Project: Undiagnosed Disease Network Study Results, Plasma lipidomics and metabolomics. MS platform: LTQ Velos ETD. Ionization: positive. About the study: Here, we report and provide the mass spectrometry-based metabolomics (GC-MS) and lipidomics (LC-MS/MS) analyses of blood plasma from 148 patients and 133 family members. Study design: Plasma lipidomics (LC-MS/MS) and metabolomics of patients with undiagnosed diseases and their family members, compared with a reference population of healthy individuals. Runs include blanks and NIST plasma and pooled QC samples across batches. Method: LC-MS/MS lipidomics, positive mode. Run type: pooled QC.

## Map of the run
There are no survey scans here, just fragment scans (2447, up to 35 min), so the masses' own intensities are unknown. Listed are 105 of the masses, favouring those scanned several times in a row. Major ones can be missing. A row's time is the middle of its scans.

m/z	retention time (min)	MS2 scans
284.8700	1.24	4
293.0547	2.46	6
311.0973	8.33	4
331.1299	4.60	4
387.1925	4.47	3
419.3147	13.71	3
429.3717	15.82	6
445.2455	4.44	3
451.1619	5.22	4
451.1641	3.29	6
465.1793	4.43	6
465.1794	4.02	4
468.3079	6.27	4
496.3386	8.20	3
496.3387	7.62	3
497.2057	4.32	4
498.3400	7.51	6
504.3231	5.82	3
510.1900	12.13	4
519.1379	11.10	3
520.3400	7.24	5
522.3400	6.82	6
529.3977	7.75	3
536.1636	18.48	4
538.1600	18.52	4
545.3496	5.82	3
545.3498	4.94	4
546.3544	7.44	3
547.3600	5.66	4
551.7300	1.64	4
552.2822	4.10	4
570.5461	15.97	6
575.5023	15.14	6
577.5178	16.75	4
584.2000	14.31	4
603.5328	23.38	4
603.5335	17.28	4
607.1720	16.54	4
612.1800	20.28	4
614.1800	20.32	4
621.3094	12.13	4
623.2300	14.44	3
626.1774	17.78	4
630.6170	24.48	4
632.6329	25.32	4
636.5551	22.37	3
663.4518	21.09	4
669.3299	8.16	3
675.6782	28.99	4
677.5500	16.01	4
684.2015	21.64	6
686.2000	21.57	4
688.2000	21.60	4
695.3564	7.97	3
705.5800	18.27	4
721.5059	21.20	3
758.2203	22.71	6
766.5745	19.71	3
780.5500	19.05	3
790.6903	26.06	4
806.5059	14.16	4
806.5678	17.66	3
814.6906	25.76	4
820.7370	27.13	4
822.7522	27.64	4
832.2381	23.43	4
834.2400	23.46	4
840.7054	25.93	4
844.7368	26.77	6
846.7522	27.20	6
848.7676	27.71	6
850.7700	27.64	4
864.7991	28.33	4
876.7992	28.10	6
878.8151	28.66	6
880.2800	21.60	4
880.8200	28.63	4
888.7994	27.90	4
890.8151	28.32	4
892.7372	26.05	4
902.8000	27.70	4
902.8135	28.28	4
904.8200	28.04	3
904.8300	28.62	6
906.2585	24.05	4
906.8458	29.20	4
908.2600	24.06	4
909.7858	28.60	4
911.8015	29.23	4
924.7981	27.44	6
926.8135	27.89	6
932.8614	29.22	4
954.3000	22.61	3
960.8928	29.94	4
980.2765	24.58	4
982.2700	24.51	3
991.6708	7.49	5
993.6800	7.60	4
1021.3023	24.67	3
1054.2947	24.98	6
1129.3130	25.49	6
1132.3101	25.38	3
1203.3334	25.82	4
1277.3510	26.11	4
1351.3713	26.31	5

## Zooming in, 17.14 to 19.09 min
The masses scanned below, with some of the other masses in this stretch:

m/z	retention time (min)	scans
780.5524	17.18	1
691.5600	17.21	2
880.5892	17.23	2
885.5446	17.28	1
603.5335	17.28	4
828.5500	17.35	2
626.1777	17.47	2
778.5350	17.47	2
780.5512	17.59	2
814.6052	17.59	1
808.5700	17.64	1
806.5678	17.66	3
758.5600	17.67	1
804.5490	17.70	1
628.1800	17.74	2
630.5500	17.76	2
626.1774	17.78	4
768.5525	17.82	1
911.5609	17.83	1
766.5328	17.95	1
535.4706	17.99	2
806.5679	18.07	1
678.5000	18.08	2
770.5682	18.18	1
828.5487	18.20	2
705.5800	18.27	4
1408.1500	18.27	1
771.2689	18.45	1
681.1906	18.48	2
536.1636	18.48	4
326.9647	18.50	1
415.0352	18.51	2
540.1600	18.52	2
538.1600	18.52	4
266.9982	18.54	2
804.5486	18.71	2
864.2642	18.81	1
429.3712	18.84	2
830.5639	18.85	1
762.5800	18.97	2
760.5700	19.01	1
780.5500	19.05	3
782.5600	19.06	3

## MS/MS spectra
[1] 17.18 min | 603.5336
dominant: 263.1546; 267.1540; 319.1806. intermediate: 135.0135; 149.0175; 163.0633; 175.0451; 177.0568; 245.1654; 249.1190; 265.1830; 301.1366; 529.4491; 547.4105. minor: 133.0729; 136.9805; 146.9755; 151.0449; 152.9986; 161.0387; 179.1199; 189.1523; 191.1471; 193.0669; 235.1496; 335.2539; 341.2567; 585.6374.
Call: Ion formula C39H71O4+; adduct and structure open. This scan alone may not settle the call. Some main peaks are unassigned, so the spectrum may be mixed.

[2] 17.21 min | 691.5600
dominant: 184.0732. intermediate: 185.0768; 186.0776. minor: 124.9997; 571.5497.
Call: Likely inorganic or metal-containing ion. This scan alone may not settle the call.

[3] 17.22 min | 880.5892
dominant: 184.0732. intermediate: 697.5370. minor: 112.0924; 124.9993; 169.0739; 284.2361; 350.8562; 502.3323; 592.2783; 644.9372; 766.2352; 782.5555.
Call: Best ion formula, uncertain: C45H87NO13P+.
Peak assignments: 124.9993 = C2H6O4P+; 184.0732 = C5H15NO4P+; 284.2361 = C20H30N+; 782.5555 = C40H81NO11P+ loss of C5H6O2

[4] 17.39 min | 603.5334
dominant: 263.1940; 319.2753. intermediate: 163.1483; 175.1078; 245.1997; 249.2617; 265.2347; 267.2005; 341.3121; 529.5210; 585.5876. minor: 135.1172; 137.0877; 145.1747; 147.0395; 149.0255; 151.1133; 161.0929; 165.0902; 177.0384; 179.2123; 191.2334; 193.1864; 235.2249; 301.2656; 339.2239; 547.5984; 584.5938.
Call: Best ion formula, uncertain: C39H71O4+. Some main peaks are unassigned, so the spectrum may be mixed.

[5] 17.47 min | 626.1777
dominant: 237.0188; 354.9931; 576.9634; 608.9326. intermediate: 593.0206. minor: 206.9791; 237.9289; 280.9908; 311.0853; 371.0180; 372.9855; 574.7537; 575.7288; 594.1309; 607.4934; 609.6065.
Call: Likely siloxane background ion. This scan alone may not settle the call.

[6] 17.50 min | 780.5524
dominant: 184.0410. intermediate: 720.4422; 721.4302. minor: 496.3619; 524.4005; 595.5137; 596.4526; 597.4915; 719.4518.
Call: Ion formula C44H79NO8P+; adduct and structure open. This scan alone may not settle the call.

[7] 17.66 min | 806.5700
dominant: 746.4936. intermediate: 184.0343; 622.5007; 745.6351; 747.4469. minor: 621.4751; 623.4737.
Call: Best ion formula, uncertain: C46H81NO8P+. This scan alone may not settle the call.

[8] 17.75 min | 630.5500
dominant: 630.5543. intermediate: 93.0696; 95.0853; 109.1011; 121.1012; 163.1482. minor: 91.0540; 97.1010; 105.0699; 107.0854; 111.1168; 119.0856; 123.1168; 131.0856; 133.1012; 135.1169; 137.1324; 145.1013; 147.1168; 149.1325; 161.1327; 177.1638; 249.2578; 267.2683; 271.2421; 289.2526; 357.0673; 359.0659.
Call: By mass alone: 163.1482 C12H19+, 161.1327 C12H17+, 149.1325 C11H17+, 147.1168 C11H15+, 145.1013 C11H13+, 137.1324 C10H17+, 135.1169 C10H15+, 133.1012 C10H13+, 131.0856 C10H11+, 123.1168 C9H15+, 121.1012 C9H13+, 119.0856 C9H11+, 111.1168 C8H15+, 109.1011 C8H13+, 107.0854 C8H11+, 105.0699 C8H9+, 97.1010 C7H13+, 95.0853 C7H11+, 93.0696 C7H9+, 91.0540 C7H7+.

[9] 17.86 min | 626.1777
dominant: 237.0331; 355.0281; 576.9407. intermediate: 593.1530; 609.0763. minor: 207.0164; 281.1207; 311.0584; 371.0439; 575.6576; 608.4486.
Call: Likely siloxane background ion. This scan alone may not settle the call.

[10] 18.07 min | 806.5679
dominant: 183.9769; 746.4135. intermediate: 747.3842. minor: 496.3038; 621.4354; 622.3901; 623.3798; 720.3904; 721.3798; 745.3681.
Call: Ion formula C46H81NO8P+; adduct and structure open. Likely class: Glycerophospholipids. This scan alone may not settle the call.

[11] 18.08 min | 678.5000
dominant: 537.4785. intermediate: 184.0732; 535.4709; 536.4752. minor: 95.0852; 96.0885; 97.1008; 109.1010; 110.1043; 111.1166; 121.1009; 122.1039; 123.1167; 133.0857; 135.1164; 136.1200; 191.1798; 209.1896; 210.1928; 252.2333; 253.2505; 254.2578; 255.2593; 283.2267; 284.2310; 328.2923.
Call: Best ion formula, uncertain: C44H69ClNO2+. This scan alone may not settle the call.

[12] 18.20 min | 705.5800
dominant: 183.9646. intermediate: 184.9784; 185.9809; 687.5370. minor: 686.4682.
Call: Best ion formula, uncertain: C40H82O7P+. This scan alone may not settle the call.

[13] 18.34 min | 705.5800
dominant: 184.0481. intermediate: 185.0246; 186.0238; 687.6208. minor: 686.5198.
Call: Best ion formula, uncertain: C40H82O7P+. This scan alone may not settle the call.

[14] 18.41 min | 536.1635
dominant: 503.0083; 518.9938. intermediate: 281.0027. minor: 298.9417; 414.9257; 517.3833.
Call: Likely siloxane background ion. This scan alone may not settle the call.

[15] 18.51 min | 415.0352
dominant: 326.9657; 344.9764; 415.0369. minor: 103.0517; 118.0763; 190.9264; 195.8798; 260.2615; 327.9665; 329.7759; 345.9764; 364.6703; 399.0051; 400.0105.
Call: Likely inorganic or metal-containing ion.

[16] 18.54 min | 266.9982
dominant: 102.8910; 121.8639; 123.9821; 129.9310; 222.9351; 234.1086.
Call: Likely inorganic or metal-containing ion.

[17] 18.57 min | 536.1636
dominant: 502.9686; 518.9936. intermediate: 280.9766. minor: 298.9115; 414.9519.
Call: Likely siloxane background ion. This scan alone may not settle the call.

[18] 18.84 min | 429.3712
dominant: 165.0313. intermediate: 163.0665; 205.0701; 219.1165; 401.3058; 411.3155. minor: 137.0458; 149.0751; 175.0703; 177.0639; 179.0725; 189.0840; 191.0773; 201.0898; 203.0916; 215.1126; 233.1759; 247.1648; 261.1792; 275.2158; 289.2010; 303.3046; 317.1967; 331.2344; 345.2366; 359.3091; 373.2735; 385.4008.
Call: Ion formula C29H49O2+; adduct and structure open. This scan alone may not settle the call. Some main peaks are unassigned, so the spectrum may be mixed.

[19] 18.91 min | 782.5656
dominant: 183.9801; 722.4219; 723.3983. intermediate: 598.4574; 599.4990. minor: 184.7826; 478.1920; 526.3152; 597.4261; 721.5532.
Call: Best ion formula, uncertain: C44H81NO8P+. This scan alone may not settle the call. Some main peaks are unassigned, so the spectrum may be mixed.

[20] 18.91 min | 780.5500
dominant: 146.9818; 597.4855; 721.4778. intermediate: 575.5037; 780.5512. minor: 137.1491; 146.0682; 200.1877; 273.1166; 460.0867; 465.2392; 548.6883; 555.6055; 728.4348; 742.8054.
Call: Ion C42H80NNaO8P+, likely [M+Na]+ of C42H80NO8P; structure open. Likely class: Glycerophospholipids.
Peak assignments: 146.9818 = C2H5NaO4P+; 575.5037 = C37H67O4+; 721.4778 = C39H71NaO8P+ loss of C3H9N; 780.5512 = C42H80NNaO8P+ precursor

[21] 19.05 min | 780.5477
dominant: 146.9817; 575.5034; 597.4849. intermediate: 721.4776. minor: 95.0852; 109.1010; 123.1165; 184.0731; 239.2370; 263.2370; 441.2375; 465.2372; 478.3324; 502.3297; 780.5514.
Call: Ion C42H80NNaO8P+, likely [M+Na]+ of C42H80NO8P; structure open. Likely class: Glycerophospholipids.
Peak assignments: 146.9817 = C2H5NaO4P+; 465.2372 = C23H39NaO6P+; 575.5034 = C37H67O4+; 721.4776 = C39H71NaO8P+ loss of C3H9N; 780.5514 = C42H80NNaO8P+ precursor

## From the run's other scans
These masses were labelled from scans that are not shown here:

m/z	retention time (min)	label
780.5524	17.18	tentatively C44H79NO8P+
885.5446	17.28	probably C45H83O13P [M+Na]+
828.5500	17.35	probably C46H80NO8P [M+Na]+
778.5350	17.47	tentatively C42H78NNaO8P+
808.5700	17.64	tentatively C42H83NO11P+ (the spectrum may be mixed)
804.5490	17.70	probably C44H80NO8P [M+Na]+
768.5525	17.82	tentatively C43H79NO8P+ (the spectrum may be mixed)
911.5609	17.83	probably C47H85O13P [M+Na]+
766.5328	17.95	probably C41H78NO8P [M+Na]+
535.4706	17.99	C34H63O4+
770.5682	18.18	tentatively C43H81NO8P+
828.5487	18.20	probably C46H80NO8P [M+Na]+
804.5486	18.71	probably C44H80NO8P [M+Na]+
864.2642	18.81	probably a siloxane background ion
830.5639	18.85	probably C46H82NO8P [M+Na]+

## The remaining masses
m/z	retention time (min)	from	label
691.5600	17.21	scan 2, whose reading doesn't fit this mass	unlabelled
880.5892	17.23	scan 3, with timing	probably [M+NH4]+ of the molecule that gives 885.5446 (C45H83O13P)
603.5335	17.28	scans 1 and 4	probably C39H71O4+ (the spectrum may be mixed)
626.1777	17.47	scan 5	probably a siloxane background ion
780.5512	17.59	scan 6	probably C44H79NO8P+
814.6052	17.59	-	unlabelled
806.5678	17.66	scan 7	tentatively C46H81NO8P+
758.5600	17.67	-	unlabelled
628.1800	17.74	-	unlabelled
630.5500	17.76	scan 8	unlabelled
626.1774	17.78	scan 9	probably a siloxane background ion
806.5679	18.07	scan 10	probably C46H81NO8P+
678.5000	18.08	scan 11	tentatively C44H69ClNO2+
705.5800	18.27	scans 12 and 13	tentatively C40H82O7P+
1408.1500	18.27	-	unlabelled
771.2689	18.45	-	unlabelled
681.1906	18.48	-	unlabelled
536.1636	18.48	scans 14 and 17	probably a siloxane background ion
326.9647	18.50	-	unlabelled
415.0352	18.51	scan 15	probably an inorganic or metal-containing ion
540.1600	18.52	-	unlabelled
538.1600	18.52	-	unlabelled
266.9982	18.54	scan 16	probably an inorganic or metal-containing ion
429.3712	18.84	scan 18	probably C29H49O2+ (the spectrum may be mixed)
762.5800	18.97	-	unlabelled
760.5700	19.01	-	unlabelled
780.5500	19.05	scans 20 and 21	probably C42H80NO8P [M+Na]+
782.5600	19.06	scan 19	tentatively C44H81NO8P+ (the spectrum may be mixed)

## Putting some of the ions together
- At 17.28 min, 2 masses probably come from one molecule, C45H83O13P: 885.5446 [M+Na]+ and 880.5892 [M+NH4]+.